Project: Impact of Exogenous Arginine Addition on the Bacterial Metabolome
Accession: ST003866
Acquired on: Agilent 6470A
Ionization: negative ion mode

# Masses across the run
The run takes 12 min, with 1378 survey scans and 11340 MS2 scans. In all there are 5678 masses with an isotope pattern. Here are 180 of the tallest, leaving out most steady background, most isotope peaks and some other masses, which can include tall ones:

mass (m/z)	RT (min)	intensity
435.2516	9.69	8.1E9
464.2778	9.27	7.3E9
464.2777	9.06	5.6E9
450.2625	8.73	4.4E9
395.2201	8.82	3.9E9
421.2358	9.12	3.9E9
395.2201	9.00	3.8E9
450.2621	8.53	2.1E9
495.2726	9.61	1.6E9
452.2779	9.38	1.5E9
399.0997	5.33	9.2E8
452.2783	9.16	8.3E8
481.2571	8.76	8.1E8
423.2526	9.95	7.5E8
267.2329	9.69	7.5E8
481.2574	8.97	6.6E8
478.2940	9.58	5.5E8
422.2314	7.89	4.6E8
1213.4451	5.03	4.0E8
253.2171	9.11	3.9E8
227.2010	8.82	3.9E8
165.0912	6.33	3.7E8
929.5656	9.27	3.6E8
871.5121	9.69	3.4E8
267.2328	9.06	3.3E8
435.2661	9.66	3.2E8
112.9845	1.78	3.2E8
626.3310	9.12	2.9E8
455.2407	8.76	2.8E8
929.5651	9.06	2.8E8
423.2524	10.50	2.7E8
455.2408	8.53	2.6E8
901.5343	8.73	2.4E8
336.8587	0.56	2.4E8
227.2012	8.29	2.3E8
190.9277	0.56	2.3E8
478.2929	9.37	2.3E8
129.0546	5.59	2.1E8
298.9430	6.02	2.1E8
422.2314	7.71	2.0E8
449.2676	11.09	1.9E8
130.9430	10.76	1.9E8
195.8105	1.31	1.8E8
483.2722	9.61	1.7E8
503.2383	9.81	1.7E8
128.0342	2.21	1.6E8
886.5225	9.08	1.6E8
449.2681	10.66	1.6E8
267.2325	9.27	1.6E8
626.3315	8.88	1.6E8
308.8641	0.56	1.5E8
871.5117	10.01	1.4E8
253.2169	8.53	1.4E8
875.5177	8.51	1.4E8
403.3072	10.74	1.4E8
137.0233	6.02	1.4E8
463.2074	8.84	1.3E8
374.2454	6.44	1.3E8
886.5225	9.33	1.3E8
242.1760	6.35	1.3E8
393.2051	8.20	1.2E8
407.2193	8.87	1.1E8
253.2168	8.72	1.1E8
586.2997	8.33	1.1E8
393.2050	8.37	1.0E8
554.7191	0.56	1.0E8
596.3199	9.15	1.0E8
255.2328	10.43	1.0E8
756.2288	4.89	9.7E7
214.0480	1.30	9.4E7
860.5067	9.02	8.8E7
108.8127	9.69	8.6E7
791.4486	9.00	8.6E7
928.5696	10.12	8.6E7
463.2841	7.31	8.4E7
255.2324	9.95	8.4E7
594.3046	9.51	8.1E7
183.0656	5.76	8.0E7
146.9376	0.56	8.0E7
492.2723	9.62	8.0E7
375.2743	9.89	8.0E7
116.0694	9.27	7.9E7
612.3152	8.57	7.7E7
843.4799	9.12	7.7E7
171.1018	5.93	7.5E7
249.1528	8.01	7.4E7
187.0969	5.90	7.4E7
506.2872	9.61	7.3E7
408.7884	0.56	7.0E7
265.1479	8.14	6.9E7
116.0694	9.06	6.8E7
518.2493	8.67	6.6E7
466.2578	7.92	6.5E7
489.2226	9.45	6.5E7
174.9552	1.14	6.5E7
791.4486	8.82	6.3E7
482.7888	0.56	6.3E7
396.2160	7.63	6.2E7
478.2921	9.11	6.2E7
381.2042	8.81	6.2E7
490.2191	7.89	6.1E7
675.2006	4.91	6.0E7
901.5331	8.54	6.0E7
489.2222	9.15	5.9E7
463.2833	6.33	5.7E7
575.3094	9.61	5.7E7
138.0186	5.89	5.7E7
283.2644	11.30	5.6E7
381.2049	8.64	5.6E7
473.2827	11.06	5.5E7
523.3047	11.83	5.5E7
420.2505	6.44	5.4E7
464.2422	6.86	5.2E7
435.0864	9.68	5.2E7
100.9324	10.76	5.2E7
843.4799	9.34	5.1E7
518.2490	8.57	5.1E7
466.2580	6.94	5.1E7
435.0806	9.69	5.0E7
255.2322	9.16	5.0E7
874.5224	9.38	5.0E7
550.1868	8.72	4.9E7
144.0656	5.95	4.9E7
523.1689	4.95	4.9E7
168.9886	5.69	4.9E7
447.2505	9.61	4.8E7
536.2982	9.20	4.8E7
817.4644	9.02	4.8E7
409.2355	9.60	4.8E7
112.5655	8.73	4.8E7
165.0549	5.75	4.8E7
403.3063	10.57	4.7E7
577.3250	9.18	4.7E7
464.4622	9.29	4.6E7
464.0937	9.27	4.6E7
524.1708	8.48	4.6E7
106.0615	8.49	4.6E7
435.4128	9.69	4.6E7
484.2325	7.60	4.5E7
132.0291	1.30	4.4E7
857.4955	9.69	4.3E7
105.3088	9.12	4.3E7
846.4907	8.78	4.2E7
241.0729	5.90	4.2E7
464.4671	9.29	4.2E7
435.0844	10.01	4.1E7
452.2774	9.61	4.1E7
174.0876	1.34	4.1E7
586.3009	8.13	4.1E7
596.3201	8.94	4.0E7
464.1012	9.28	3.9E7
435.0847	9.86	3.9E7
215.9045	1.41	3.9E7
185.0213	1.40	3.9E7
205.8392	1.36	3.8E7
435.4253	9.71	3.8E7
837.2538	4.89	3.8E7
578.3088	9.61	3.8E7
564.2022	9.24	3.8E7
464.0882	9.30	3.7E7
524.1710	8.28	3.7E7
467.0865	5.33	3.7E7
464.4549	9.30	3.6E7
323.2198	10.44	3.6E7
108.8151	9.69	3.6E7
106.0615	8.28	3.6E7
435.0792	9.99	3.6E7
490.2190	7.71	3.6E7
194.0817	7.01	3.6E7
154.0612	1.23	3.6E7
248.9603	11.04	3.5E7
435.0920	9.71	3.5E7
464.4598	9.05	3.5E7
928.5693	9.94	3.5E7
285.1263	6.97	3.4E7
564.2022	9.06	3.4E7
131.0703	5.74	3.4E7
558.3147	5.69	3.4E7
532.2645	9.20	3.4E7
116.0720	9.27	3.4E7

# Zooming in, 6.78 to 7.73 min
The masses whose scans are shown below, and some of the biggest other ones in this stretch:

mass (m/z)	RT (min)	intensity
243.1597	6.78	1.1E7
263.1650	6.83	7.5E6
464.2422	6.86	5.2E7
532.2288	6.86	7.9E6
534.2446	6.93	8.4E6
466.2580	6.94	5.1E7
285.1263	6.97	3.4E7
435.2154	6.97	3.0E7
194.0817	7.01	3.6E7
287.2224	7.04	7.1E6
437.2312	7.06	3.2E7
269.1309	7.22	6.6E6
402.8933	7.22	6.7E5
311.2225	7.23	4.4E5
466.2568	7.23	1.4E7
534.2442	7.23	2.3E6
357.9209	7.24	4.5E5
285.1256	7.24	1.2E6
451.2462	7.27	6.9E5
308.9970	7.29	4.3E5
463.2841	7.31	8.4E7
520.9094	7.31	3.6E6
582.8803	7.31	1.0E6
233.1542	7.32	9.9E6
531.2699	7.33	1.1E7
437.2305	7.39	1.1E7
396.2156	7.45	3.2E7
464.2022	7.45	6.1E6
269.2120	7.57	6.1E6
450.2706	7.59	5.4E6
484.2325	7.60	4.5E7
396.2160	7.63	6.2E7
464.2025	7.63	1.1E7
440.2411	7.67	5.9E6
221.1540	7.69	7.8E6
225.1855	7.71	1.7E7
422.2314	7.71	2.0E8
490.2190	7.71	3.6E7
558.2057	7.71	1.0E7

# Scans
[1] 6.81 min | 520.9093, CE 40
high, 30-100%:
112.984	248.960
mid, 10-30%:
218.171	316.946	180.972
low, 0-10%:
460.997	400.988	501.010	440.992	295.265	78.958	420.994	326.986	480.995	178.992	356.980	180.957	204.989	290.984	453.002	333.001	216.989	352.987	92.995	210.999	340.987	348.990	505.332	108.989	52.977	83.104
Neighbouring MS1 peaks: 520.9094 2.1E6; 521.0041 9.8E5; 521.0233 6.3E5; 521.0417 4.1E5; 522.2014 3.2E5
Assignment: Reads as inorganic or metal-containing ion. Confidence 0.80. The spectrum may be mixed.

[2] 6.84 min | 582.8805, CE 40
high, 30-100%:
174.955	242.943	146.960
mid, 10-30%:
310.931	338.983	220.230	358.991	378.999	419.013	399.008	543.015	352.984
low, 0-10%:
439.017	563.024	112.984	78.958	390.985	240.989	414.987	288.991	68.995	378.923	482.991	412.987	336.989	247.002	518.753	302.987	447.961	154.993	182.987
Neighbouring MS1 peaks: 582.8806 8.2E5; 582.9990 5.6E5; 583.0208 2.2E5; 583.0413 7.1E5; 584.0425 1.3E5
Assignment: Reads as inorganic or metal-containing ion. This scan alone may not settle the call. Confidence 0.78. The spectrum may be mixed.

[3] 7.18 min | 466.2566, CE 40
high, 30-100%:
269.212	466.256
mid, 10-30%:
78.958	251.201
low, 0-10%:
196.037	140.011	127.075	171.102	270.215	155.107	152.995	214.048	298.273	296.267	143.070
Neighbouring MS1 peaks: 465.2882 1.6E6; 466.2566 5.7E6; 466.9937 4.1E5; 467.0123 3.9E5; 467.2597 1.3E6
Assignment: Composition C21H41NO8P-; not identified further. Confidence 0.99. Likely class: Glycerophospholipids.
Peaks:
78.958: O3P-
127.075: C7H11O2-
140.011: C2H7NO4P-
196.037: C5H11NO5P-
251.201: C16H27O2-
269.212: C16H29O3-
466.256: C21H41NO8P- (precursor)

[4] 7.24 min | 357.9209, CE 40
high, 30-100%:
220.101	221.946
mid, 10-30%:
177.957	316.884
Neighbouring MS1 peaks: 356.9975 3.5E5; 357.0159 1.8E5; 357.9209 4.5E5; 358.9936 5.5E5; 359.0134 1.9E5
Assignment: Reads as inorganic or metal-containing ion. Confidence 0.65.

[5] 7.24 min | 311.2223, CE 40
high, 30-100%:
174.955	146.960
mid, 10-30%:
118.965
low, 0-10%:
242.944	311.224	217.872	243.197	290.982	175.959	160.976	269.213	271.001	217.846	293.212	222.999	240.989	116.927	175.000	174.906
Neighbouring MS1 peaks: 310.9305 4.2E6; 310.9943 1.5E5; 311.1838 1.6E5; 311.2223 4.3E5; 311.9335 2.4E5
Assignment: Tentative composition C18H31O4-. This spectrum alone may not be enough to confirm it. Much of the strong signal is not assigned to this ion. The spectrum may be mixed.

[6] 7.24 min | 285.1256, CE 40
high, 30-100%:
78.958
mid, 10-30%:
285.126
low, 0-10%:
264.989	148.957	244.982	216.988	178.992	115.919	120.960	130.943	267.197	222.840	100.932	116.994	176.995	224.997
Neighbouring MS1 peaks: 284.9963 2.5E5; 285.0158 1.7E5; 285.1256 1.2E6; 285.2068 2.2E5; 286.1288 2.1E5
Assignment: Ranked ion formulas (unconfirmed): C14H22O4P- 0.10.

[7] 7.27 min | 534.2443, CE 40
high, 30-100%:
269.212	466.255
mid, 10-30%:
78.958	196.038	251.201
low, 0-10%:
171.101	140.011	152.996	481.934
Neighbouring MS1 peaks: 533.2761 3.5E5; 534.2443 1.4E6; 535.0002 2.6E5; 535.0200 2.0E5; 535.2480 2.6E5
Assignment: A weak lead: PE 16:0, C21H42NO8P, [M-H+HCOONa]-. Another ion of the same compound would help confirm this. Confidence 0.58.
Peaks:
78.958: O3P-
171.101: C9H15O3-
251.201: C16H27O2-
269.212: C16H29O3-
466.255: C21H41NO8P- loss of CHNaO2

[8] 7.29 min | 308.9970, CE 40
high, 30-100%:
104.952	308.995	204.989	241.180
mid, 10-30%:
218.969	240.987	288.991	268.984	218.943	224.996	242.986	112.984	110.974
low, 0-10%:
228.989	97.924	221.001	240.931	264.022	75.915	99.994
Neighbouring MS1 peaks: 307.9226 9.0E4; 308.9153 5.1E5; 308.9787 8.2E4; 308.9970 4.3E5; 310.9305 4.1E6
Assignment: Tentative composition C12H3F6O3-. Much of the strong signal is not assigned to this ion. The spectrum may be mixed.

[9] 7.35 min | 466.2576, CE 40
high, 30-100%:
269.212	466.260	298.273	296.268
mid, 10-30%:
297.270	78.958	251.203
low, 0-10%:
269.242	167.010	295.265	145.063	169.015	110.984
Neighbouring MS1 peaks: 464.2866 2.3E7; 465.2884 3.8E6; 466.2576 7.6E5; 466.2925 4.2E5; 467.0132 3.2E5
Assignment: Appears at about the same time as scan 7, and together they fit one molecule, C21H42NO8P, as [M-H+HCOONa]- there and [M-H]- here. Probably PE 16:0, C21H42NO8P, as [M-H]-. Confidence 0.74. The spectrum may be mixed.
Peaks:
78.958: O3P-
167.010: C4H8O5P-
269.212: C16H29O3-
298.273: C18H36NO2-
466.260: C21H41NO8P- (precursor)

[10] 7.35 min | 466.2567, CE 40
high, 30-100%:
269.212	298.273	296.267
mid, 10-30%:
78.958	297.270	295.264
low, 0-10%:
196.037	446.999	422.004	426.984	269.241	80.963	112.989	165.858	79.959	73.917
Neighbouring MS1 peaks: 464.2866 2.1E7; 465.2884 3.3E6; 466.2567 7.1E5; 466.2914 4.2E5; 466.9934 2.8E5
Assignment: Elutes with scan 7, and the two masses fit one molecule, C21H42NO8P, as [M-H+HCOONa]- there and [M-H]- here. Probably PE 16:0, C21H42NO8P, as [M-H]-. Confidence 0.73. The spectrum may be mixed.
Peaks:
78.958: O3P-
196.037: C5H11NO5P-
269.212: C16H29O3-
295.264: C19H35O2-
298.273: C18H36NO2-

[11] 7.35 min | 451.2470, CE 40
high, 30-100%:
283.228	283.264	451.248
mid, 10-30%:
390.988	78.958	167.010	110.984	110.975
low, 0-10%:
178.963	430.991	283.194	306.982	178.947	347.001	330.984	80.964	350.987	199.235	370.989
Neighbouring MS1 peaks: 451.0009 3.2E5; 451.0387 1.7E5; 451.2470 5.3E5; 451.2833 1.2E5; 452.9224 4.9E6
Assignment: C21H40O8P-; most likely C21H41O8P as [M-H]-. No structure assigned. Confidence 0.75. Likely class: Glycerophospholipids. The spectrum may be mixed.
Peaks:
78.958: O3P-
110.984: CH4O4P-
167.010: C4H8O5P-
283.228: C17H31O3-
451.248: C21H40O8P- (precursor)

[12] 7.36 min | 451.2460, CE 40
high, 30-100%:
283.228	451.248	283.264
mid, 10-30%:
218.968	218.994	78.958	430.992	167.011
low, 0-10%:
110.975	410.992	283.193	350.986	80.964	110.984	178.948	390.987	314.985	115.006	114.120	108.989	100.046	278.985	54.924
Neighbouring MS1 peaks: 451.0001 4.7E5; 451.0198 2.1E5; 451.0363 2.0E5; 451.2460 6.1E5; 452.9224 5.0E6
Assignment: C21H40O8P-; most likely C21H41O8P as [M-H]-. No structure assigned. The spectrum may be mixed.

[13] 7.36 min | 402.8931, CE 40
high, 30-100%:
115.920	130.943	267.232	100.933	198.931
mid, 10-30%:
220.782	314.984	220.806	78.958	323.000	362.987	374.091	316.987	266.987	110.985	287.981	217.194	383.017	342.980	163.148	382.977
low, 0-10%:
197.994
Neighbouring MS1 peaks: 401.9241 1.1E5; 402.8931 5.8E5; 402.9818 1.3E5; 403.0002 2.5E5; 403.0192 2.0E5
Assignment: Reads as inorganic or metal-containing ion. Confidence 0.80. The spectrum may be mixed.

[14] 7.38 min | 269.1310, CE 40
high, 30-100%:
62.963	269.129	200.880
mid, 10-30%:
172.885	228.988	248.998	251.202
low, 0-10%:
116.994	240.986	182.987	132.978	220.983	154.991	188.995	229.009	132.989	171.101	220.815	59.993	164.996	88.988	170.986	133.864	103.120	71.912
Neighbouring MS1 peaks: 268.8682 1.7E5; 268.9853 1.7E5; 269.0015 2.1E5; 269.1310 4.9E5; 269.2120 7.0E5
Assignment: Tentative composition C14H22O3P-. The spectrum may be mixed.

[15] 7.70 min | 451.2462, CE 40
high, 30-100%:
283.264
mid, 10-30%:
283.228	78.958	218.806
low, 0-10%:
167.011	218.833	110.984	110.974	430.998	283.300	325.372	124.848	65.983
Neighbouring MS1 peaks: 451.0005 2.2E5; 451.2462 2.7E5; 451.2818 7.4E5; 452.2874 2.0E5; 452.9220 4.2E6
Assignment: C21H40O8P-; most likely C21H41O8P as [M-H]-. No structure assigned. Confidence 0.74. The spectrum may be mixed.
Peaks:
78.958: O3P-
110.984: CH4O4P-
167.011: C4H8O5P-
283.228: C17H31O3-
283.264: C18H35O2-

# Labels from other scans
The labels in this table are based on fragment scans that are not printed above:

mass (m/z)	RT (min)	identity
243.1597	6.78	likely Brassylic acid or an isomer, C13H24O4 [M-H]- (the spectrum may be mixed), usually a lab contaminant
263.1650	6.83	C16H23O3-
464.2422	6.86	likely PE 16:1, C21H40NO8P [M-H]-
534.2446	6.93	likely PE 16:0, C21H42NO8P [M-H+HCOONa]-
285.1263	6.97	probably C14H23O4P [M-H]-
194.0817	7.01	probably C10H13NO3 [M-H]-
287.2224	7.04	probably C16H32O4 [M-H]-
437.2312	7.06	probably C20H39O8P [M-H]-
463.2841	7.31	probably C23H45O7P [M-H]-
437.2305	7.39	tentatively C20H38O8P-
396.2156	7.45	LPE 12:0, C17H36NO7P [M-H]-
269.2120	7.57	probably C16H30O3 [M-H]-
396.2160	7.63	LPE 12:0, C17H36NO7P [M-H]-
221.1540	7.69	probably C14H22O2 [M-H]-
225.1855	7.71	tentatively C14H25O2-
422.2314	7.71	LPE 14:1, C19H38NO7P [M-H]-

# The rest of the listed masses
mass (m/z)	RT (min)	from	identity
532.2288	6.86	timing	probably [M-H+HCOONa]- of the molecule that gives 464.2422 (likely PE 16:1)
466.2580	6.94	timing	probably [M-H]- of the molecule that gives 534.2446 (likely PE 16:0)
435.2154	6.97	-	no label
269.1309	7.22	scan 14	tentatively C14H22O3P- (the spectrum may be mixed)
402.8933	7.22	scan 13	probably an inorganic or metal-containing ion
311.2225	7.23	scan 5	tentatively C18H31O4- (the spectrum may be mixed)
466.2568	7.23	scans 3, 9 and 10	likely PE 16:0, C21H42NO8P [M-H]- (the spectrum may be mixed)
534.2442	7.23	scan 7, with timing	probably [M-H+HCOONa]- of the molecule that gives 466.2568 (likely PE 16:0)
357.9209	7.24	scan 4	probably an inorganic or metal-containing ion
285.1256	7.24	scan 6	no label
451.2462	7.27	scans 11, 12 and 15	probably C21H41O8P [M-H]- (the spectrum may be mixed)
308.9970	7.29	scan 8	tentatively C12H3F6O3- (the spectrum may be mixed)
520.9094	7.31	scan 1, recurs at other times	probably an inorganic or metal-containing ion (perhaps background, or a peak's tail)
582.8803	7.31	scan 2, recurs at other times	probably an inorganic or metal-containing ion (perhaps background, or a peak's tail)
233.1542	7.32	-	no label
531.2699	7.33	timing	probably [M-H+HCOONa]- of the molecule that gives 463.2841 (C23H45O7P)
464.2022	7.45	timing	probably [M-H+HCOONa]- of the molecule that gives 396.2156 (LPE 12:0)
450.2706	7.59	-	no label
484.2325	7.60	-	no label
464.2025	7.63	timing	probably [M-H+HCOONa]- of the molecule that gives 396.2160 (LPE 12:0)
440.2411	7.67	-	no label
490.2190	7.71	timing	probably [M-H+HCOONa]- of the molecule that gives 422.2314 (LPE 14:1)
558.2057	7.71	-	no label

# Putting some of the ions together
- At 6.86 min, 2 masses probably come from one molecule, likely PE 16:1 (C21H40NO8P): 464.2422 [M-H]- and 532.2288 [M-H+HCOONa]-.
- At 6.93 min, 2 masses probably come from one molecule, likely PE 16:0 (C21H42NO8P): 534.2446 [M-H+HCOONa]- and 466.2580 [M-H]-.
- At 7.23 min, 2 masses probably come from one molecule, likely PE 16:0 (C21H42NO8P): 466.2568 [M-H]- and 534.2442 [M-H+HCOONa]-.
- At 7.31 min, 2 masses probably come from one molecule, C23H45O7P: 463.2841 [M-H]- and 531.2699 [M-H+HCOONa]-.
- At 7.45 min, 2 masses probably come from one molecule, LPE 12:0 (C17H36NO7P): 396.2156 [M-H]- and 464.2022 [M-H+HCOONa]-.
- At 7.63 min, 2 masses probably come from one molecule, LPE 12:0 (C17H36NO7P): 396.2160 [M-H]- and 464.2025 [M-H+HCOONa]-.
- At 7.71 min, 2 masses probably come from one molecule, LPE 14:1 (C19H38NO7P): 422.2314 [M-H]- and 490.2190 [M-H+HCOONa]-.